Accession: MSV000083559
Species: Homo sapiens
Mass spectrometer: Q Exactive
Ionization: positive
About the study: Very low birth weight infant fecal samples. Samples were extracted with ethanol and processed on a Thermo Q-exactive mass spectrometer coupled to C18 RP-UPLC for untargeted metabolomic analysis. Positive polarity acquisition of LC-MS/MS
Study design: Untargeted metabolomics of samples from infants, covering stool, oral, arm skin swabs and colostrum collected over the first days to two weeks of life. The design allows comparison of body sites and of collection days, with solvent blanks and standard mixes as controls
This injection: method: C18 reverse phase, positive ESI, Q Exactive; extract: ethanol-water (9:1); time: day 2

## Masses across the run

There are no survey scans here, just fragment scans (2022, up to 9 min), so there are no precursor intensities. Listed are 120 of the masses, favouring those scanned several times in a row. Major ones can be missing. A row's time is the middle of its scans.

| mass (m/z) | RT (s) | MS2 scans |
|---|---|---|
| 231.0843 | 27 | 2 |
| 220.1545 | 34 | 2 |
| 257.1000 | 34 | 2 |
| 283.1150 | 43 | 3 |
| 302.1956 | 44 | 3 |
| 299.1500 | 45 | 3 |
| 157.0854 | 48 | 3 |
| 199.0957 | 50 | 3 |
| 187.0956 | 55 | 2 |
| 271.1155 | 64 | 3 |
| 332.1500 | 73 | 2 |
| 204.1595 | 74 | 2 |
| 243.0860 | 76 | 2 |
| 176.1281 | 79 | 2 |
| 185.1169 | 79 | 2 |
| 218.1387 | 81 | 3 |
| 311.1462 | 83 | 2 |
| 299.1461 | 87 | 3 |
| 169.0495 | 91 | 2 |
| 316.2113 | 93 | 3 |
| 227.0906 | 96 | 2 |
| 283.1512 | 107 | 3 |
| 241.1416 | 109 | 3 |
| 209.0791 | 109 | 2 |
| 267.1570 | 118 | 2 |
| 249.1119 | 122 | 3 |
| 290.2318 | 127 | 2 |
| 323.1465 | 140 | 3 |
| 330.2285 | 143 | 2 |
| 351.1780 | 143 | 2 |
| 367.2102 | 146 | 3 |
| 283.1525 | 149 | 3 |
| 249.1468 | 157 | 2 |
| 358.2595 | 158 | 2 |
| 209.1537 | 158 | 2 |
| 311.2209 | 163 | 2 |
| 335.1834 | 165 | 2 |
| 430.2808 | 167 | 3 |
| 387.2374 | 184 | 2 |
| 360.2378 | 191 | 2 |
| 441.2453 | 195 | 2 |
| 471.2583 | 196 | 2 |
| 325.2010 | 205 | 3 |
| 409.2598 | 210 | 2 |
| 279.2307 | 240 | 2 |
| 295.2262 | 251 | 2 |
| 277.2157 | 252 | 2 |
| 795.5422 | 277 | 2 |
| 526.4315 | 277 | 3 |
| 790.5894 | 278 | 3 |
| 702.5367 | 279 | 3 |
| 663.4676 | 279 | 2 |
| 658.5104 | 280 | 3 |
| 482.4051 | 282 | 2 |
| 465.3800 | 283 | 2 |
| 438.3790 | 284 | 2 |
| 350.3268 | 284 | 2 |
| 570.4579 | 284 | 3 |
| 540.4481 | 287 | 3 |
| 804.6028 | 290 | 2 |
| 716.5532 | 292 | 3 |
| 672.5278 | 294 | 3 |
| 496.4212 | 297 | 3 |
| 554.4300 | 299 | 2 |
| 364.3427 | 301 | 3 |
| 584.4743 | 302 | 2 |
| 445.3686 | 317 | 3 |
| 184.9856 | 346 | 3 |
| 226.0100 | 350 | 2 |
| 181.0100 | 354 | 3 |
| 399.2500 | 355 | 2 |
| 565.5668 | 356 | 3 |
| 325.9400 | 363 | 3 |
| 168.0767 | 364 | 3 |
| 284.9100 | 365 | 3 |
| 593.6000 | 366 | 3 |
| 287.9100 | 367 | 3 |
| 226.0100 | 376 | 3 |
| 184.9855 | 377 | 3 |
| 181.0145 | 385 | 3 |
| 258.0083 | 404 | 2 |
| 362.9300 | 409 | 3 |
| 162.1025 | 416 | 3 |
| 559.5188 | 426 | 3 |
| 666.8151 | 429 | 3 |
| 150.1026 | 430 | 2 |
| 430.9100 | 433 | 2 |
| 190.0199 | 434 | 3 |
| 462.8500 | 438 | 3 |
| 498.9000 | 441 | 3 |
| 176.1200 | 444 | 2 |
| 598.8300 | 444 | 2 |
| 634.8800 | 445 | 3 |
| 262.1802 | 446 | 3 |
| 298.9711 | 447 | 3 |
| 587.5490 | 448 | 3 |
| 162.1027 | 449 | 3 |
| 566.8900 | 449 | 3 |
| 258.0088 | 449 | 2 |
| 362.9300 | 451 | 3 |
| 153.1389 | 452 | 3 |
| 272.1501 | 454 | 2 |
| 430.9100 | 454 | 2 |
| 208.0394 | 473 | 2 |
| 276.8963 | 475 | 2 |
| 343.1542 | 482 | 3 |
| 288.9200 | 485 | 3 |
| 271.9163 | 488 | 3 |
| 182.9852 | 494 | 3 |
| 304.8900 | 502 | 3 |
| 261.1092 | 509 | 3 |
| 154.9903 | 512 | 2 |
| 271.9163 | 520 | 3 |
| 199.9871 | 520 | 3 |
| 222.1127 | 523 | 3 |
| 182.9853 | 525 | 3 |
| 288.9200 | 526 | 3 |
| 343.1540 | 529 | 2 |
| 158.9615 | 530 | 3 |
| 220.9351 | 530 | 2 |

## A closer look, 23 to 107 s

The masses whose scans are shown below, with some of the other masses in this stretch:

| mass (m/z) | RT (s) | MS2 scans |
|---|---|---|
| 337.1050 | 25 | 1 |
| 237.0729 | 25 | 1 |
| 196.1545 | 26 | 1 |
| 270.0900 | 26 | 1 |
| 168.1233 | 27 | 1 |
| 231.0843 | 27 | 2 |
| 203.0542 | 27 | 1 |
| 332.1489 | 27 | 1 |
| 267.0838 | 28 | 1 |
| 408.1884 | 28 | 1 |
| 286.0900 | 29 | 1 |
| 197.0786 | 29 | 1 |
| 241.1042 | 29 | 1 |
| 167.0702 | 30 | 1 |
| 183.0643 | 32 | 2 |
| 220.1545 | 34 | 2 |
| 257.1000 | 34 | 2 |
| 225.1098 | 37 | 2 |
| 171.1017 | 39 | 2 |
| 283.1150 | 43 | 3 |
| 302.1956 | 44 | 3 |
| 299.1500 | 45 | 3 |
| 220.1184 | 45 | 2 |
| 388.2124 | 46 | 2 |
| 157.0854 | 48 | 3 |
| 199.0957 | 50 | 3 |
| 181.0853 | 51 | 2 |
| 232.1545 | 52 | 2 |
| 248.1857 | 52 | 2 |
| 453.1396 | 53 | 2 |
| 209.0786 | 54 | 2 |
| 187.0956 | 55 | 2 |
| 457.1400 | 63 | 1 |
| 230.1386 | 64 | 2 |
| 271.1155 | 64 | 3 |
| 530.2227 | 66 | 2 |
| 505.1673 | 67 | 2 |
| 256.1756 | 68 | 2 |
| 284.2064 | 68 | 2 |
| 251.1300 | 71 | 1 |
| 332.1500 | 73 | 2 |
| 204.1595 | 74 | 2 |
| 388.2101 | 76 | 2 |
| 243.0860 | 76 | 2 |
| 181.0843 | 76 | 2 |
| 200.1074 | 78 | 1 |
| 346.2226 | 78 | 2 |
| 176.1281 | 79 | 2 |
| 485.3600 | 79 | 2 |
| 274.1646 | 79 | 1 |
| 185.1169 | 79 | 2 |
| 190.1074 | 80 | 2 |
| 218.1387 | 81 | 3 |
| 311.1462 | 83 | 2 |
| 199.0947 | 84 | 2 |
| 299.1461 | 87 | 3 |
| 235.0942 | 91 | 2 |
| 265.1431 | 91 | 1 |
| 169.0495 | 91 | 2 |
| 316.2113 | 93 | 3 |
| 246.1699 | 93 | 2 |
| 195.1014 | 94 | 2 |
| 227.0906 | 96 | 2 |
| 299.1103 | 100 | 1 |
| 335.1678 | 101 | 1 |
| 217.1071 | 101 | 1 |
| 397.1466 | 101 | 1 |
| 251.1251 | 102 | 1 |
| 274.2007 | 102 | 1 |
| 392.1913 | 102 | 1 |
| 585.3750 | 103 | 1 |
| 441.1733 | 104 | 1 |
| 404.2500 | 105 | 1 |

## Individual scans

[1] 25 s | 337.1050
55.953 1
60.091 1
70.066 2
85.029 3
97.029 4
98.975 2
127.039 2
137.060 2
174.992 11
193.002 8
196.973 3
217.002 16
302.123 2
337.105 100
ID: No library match. No confident formula. Low-mass fragments fit 85.029 C4H5O2+, 70.066 C4H8N+.

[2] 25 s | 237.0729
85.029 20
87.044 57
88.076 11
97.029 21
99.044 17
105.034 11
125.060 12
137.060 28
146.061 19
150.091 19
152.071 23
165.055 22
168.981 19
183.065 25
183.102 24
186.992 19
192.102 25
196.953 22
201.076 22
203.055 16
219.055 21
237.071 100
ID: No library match. No confident formula. Low-mass fragments fit 88.076 C4H10NO+, 87.044 C4H7O2+, 85.029 C4H5O2+.

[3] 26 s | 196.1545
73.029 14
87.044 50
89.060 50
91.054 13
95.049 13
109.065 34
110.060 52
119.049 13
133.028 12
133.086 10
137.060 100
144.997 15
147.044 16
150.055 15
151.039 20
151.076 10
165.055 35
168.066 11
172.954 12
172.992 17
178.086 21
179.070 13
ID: Composition C8H22NO4+; not identified further. This scan alone may not settle the call. Some main peaks are unassigned, so the spectrum may be mixed.

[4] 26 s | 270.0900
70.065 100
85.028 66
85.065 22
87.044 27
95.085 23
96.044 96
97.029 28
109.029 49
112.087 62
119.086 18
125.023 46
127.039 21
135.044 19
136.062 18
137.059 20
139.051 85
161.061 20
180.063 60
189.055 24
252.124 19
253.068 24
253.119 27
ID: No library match. Tentative formulas, best first: C11H16N3O3S+, score 0.17. Low-mass fragments fit 119.086 C9H11+, 95.085 C7H11+, 87.044 C4H7O2+, 85.028 C4H5O2+, 70.065 C4H8N+. Commonly read as 70.065 (proline immonium), though other structures fit.

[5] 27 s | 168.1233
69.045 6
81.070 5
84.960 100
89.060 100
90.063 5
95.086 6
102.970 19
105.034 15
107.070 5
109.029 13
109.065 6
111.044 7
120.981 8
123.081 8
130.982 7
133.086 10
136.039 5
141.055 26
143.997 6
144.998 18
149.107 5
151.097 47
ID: Tentatively Triethylene glycol, OCCOCCOCCO (C6H14O4, [M+NH4]+). Some main peaks are unassigned, so the spectrum may be mixed.

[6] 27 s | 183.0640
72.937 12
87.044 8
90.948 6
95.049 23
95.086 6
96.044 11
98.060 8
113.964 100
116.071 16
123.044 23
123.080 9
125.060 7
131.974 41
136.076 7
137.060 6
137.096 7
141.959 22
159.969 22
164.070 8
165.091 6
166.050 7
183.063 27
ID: C9H11O4+; most likely C9H10O4 as [M+H]+. No structure assigned. Some main peaks are unassigned, so the spectrum may be mixed.

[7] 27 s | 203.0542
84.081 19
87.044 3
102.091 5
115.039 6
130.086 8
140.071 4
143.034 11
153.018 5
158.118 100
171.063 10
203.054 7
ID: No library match. No confident formula. Neutral losses: C2H4O2 to 143.034. Low-mass fragments fit 115.039 C5H7O3+.

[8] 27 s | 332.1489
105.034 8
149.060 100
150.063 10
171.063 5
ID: Tentatively Diethylene glycol dibenzoate, O=C(OCCOCCOC(=O)c1ccccc1)c1ccccc1 (C18H18O5, [M+NH4]+). Estimated probability 0.69.
Peak formulas, by exact mass:
  105.034 C7H5O+
  149.060 C9H9O2+ loss of C9H13NO3
Ranked candidates for C18H18O5 [M+NH4]+:
  Diethylene glycol dibenzoate, O=C(OCCOCCOC(=O)c1ccccc1)c1ccccc1 (0.69)
  not listed (0.31)

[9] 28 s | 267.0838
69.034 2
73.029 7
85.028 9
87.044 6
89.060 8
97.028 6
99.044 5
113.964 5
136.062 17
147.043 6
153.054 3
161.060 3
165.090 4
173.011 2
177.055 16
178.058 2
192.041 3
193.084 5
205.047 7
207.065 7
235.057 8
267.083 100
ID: Ion formula probably C11H16NaO6+. This scan alone may not settle the call. Estimated probability 0.74.
Peak formulas, by exact mass:
  69.034 C4H5O+ loss of C7H11NaO5
  73.029 C3H5O2+ loss of C8H11NaO4
  85.028 C4H5O2+ loss of C7H11NaO4
  87.044 C4H7O2+ loss of C7H9NaO4
  89.060 C4H9O2+ loss of C7H7NaO4
  97.028 C5H5O2+ loss of C6H11NaO4
  99.044 C5H7O2+ loss of C6H9NaO4
  147.043 C9H7O2+
  153.054 C8H9O3+ loss of C3H7NaO3
  161.060 C10H9O2+
  165.090 C10H13O2+ loss of CH3NaO4
  177.055 C10H9O3+
  193.084 C9H14NaO3+ loss of C2H2O3
  205.047 C9H10NaO4+ loss of C2H6O2
  207.065 C11H11O4+
  235.057 C10H12NaO5+ loss of CH4O
  267.083 precursor

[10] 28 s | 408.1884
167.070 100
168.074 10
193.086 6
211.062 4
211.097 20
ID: Tentatively COc1cc(CC(O)CO)cc(OC)c1OC1OC(CO)C(O)C(O)C1O or a related isomer (C17H26O10, [M+NH4]+). Estimated probability 0.53.
Peak formulas, by exact mass:
  167.070 C9H11O3+
  193.086 C11H13O3+
  211.097 C11H15O4+ loss of C6H15NO6

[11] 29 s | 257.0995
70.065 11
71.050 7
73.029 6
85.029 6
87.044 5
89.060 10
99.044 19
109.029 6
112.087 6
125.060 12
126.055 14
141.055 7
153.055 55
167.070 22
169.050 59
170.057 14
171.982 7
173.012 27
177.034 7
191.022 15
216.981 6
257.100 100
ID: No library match. No confident formula. Low-mass fragments fit 89.060 C4H9O2+, 87.044 C4H7O2+, 85.029 C4H5O2+, 73.029 C3H5O2+, 71.050 C4H7O+, 70.065 C4H8N+. Commonly read as 89.060 (polyethylene glycol unit), 70.065 (proline immonium), though other structures fit.

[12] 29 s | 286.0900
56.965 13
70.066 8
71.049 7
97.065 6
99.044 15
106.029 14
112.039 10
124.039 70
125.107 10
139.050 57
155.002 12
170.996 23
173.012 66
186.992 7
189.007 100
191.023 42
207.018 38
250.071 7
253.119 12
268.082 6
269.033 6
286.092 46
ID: Ion formula probably C12H16NO7+. This scan alone may not settle the call.

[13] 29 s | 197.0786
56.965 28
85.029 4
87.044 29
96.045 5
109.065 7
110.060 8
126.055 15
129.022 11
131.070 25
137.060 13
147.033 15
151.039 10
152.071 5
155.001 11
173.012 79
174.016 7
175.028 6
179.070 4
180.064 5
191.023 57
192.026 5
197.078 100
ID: Ion formula probably C8H14NaO4+. This scan alone may not settle the call. Some main peaks are unassigned, so the spectrum may be mixed.

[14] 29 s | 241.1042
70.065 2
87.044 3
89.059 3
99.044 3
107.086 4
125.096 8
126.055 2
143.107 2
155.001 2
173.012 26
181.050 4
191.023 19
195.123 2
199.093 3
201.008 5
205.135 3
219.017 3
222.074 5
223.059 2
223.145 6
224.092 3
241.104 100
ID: Ion formula probably C10H18NaO5+. Another ion of the same compound would help confirm this.

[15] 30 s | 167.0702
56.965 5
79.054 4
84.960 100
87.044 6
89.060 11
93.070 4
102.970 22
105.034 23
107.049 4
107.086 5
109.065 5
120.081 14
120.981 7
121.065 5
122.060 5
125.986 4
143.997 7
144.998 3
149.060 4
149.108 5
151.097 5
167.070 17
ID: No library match. No confident formula. Low-mass fragments fit 107.086 C8H11+, 89.060 C4H9O2+, 87.044 C4H7O2+.

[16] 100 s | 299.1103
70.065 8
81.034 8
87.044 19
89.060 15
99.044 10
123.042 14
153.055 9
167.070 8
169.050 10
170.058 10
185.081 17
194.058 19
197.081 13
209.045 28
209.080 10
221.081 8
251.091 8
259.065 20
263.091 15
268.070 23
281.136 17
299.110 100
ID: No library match. No confident formula. Low-mass fragments fit 89.060 C4H9O2+, 87.044 C4H7O2+, 70.065 C4H8N+. Commonly read as 89.060 (polyethylene glycol unit), 70.065 (proline immonium), though other structures fit.

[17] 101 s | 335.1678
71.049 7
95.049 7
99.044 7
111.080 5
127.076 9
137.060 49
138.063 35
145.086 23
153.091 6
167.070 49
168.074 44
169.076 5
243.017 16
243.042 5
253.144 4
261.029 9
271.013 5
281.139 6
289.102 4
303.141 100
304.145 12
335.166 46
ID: Ion formula probably C13H28NaO8+. Estimated probability 0.51.
Peak formulas, by exact mass:
  71.049 C4H7O+
  95.049 C6H7O+
  99.044 C5H7O2+
  111.080 C7H11O+
  127.076 C7H11O2+
  137.060 C8H9O2+
  145.086 C7H13O3+
  153.091 C9H13O2+
  167.070 C9H11O3+
  303.141 C12H24NaO7+ loss of CH4O
  335.166 precursor

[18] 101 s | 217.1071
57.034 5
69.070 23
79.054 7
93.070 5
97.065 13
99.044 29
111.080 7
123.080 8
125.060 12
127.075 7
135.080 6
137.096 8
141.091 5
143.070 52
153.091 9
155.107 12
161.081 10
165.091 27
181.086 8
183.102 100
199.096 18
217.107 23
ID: Composition C10H17O5+; not identified further. Estimated probability 0.97.
Peak formulas, by exact mass:
  57.034 C3H5O+ loss of C7H12O4
  69.070 C5H9+ loss of C5H8O5
  79.054 C6H7+ loss of C4H10O5
  93.070 C7H9+ loss of C3H8O5
  97.065 C6H9O+ loss of C4H8O4
  99.044 C5H7O2+ loss of C5H10O3
  111.080 C7H11O+ loss of C3H6O4
  123.080 C8H11O+ loss of C2H6O4
  125.060 C7H9O2+ loss of C3H8O3
  127.075 C7H11O2+ loss of C3H6O3
  135.080 C9H11O+
  137.096 C9H13O+ loss of CH4O4
  141.091 C8H13O2+ loss of C2H4O3
  143.070 C7H11O3+ loss of C3H6O2
  153.091 C9H13O2+ loss of CH2O2 + H2O
  155.107 C9H15O2+ loss of CH2O3
  161.081 C7H13O4+ loss of C3H4O
  181.086 C10H13O3+ loss of 2 H2O
  199.096 C10H15O4+ loss of H2O
  217.107 precursor

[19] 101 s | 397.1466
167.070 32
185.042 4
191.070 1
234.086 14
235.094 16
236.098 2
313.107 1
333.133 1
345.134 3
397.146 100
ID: Tentatively Dihydrosyringin, COc1cc(CCCO)cc(OC)c1OC1OC(CO)C(O)C(O)C1O or a related isomer (C17H26O9, [M+Na]+). Estimated probability 0.51.
Peak formulas, by exact mass:
  167.070 C9H11O3+
  185.042 C6H10NaO5+
  234.086 C11H15NaO4+•
  235.094 C11H16NaO4+ loss of C6H10O5
  397.146 precursor
Ranked candidates for C17H26O9 [M+Na]+:
  Dihydrosyringin, COc1cc(CCCO)cc(OC)c1OC1OC(CO)C(O)C(O)C1O (0.41)
  not listed (0.59)

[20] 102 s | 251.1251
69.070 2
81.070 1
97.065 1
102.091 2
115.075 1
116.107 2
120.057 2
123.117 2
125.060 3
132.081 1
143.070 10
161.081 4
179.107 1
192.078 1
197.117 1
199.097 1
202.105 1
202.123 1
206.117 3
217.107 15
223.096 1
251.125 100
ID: C12H20NaO4+; most likely C12H20O4 as [M+Na]+. No structure assigned. Estimated probability 0.75.
Peak formulas, by exact mass:
  69.070 C5H9+ loss of C7H11NaO4
  81.070 C6H9+ loss of C6H11NaO4
  97.065 C6H9O+ loss of C6H11NaO3
  115.075 C6H11O2+ loss of C6H9NaO2
  120.057 C8H8O+•
  123.117 C9H15+ loss of C3H5NaO4
  125.060 C7H9O2+ loss of C5H11NaO2
  143.070 C7H11O3+ loss of C5H9NaO
  161.081 C7H13O4+ loss of C5H7Na
  179.107 C11H15O2+
  197.117 C11H17O3+ loss of CH3NaO
  199.097 C10H15O4+ loss of C2H5Na
  251.125 precursor

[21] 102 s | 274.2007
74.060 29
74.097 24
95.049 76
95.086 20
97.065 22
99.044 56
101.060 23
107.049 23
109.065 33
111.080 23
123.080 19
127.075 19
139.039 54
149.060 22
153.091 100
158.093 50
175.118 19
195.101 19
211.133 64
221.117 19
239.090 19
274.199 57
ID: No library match. Tentative formulas, best first: C14H28NO4+, score 0.21. Low-mass fragments fit 95.086 C7H11+, 74.097 C4H12N+, 74.060 C3H8NO+.

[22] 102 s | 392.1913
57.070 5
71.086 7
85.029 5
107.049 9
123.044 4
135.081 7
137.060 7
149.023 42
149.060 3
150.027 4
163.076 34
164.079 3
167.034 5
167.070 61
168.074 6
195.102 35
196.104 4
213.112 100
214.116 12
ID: Comes out with scan 19, and together they fit one molecule, C17H26O9, as [M+Na]+ there and [M+NH4]+ here. Tentatively Dihydrosyringin, COc1cc(CCCO)cc(OC)c1OC1OC(CO)C(O)C(O)C1O or a related isomer (C17H26O9, [M+NH4]+). Estimated probability 0.62. Likely class: Organooxygen compounds.
Peak formulas, by exact mass:
  57.070 C4H9+
  71.086 C5H11+
  85.029 C4H5O2+
  107.049 C7H7O+
  135.081 C9H11O+
  137.060 C8H9O2+
  149.023 C8H5O3+
  163.076 C10H11O2+
  167.034 C8H7O4+
  167.070 C9H11O3+
  195.102 C11H15O3+ loss of C6H15NO6
  213.112 C11H17O4+ loss of C6H13NO5

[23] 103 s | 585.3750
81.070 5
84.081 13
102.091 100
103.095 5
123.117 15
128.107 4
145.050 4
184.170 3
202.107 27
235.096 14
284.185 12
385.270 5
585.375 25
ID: Ion formula probably C30H53N2O9+. Estimated probability 0.69.
Peak formulas, by exact mass:
  81.070 C6H9+
  84.081 C5H10N+
  102.091 C5H12NO+
  123.117 C9H15+
  128.107 C7H14NO+
  145.050 C6H9O4+
  202.107 C9H16NO4+
  235.096 C13H15O4+
  284.185 C15H26NO4+
  385.270 C20H37N2O5+
  585.375 precursor
Ranked candidates for C30H52N2O9 [M+H]+:
  CC1(C)CC(OC(=O)CCC(=O)OC2CC(C)(C)N(CCOC(=O)CCC(=O)O)C(C)(C)C2)CC(C)(C)N1CCO (in silico) (0.10)
  not listed (0.90)

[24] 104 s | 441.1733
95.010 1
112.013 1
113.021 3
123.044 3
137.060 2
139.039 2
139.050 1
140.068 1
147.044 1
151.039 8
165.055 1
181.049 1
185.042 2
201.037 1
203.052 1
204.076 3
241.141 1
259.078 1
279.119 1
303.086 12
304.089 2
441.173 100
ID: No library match. No confident formula. Neutral losses: C6H10O5 to 279.119. Low-mass fragments fit 139.050 C6H7N2O2+.

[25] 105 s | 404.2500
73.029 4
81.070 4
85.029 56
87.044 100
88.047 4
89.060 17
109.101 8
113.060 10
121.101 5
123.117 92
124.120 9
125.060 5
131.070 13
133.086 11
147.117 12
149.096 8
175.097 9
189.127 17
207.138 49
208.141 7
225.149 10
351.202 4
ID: Ion formula probably C16H38NO10+. Another ion of the same compound would help confirm this. Estimated probability 0.59.
Peak formulas, by exact mass:
  73.029 C3H5O2+
  81.070 C6H9+
  85.029 C4H5O2+
  87.044 C4H7O2+
  89.060 C4H9O2+
  109.101 C8H13+
  113.060 C6H9O2+
  121.101 C9H13+
  123.117 C9H15+
  125.060 C7H9O2+
  131.070 C6H11O3+
  133.086 C6H13O3+
  147.117 C11H15+
  149.096 C10H13O+
  175.097 C8H15O4+
  189.127 C13H17O+
  207.138 C13H19O2+
  225.149 C13H21O3+
  351.202 C16H31O8+ loss of 2 H2O + NH3

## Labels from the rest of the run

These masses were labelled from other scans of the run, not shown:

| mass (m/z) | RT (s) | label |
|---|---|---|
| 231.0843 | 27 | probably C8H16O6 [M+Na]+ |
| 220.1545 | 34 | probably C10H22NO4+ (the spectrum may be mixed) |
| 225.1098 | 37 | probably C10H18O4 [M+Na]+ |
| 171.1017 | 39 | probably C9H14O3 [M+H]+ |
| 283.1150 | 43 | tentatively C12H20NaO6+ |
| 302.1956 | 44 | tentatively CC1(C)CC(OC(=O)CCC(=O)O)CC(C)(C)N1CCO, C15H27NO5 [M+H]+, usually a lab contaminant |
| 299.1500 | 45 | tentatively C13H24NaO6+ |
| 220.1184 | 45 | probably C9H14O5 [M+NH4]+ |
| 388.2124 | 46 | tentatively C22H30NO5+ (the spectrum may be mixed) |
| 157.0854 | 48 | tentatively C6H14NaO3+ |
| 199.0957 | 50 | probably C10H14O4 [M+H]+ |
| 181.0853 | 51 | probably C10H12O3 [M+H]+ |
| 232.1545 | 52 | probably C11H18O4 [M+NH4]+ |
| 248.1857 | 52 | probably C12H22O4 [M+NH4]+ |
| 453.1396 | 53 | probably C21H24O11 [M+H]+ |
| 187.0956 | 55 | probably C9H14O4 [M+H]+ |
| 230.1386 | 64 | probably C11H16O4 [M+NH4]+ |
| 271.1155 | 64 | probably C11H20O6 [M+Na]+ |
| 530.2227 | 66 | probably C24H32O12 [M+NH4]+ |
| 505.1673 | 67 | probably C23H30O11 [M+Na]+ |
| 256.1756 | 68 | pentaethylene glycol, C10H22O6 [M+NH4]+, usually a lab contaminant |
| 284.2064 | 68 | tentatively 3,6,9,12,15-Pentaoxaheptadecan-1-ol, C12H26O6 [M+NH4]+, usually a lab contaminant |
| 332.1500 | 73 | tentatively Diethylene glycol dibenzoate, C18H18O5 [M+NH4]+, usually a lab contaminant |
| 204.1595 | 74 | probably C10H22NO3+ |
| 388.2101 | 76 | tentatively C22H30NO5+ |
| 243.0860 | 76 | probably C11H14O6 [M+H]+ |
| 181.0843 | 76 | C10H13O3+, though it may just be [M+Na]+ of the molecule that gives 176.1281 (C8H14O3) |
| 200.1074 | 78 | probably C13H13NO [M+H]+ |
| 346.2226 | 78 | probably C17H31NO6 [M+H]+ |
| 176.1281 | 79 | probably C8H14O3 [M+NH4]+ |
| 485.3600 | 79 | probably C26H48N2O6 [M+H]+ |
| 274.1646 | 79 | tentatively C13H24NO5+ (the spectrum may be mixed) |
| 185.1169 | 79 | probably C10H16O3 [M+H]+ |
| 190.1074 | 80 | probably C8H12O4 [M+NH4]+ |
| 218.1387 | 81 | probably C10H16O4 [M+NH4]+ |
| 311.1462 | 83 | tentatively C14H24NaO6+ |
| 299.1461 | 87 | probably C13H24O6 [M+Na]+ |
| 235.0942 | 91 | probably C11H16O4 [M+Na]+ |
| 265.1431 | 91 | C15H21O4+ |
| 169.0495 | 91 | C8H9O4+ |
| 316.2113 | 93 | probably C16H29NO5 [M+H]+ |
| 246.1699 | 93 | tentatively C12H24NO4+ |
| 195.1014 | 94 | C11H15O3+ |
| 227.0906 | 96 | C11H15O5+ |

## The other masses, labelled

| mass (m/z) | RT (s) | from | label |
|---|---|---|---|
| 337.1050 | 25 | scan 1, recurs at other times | unlabelled (perhaps background, or a peak's tail) |
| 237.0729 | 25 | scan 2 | unlabelled |
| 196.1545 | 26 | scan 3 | probably C8H22NO4+ (the spectrum may be mixed) |
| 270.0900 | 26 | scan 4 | unlabelled |
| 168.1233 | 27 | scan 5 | tentatively Triethylene glycol, C6H14O4 [M+NH4]+ (the spectrum may be mixed), usually a lab contaminant |
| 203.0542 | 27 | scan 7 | unlabelled |
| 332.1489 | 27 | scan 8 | tentatively Diethylene glycol dibenzoate, C18H18O5 [M+NH4]+, usually a lab contaminant |
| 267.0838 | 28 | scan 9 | tentatively C11H16NaO6+ |
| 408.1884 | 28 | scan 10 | tentatively COc1cc(CC(O)CO)cc(OC)c1OC1OC(CO)C(O)C(O)C1O or an isomer, C17H26O10 [M+NH4]+ |
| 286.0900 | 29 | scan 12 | tentatively C12H16NO7+ |
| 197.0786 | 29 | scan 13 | tentatively C8H14NaO4+ (the spectrum may be mixed) |
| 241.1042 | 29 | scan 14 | tentatively C10H18NaO5+ |
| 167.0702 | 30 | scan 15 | unlabelled |
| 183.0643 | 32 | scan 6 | probably C9H10O4 [M+H]+ (the spectrum may be mixed) |
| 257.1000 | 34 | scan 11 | unlabelled |
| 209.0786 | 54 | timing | probably [M+Na]+ of the molecule that gives 187.0956 (C9H14O4) |
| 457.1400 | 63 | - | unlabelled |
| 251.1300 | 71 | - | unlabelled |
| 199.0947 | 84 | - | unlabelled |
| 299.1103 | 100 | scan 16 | unlabelled |
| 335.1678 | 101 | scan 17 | tentatively C13H28NaO8+ |
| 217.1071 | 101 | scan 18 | C10H17O5+ |
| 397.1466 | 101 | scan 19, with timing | probably [M+Na]+ of the molecule that gives 392.1913 (tentatively Dihydrosyringin or an isomer) |
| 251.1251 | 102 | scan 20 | probably C12H20O4 [M+Na]+ |
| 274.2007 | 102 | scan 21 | unlabelled |
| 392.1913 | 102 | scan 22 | tentatively Dihydrosyringin or an isomer, C17H26O9 [M+NH4]+ |
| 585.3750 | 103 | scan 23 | tentatively C30H53N2O9+ |
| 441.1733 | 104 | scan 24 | unlabelled |
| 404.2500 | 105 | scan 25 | tentatively C16H38NO10+ |

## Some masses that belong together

- At 55 s, 2 masses probably come from one molecule, C9H14O4: 187.0956 [M+H]+ and 209.0786 [M+Na]+.
- At 102 s, 2 masses probably come from one molecule, tentatively Dihydrosyringin or an isomer (C17H26O9): 392.1913 [M+NH4]+ and 397.1466 [M+Na]+.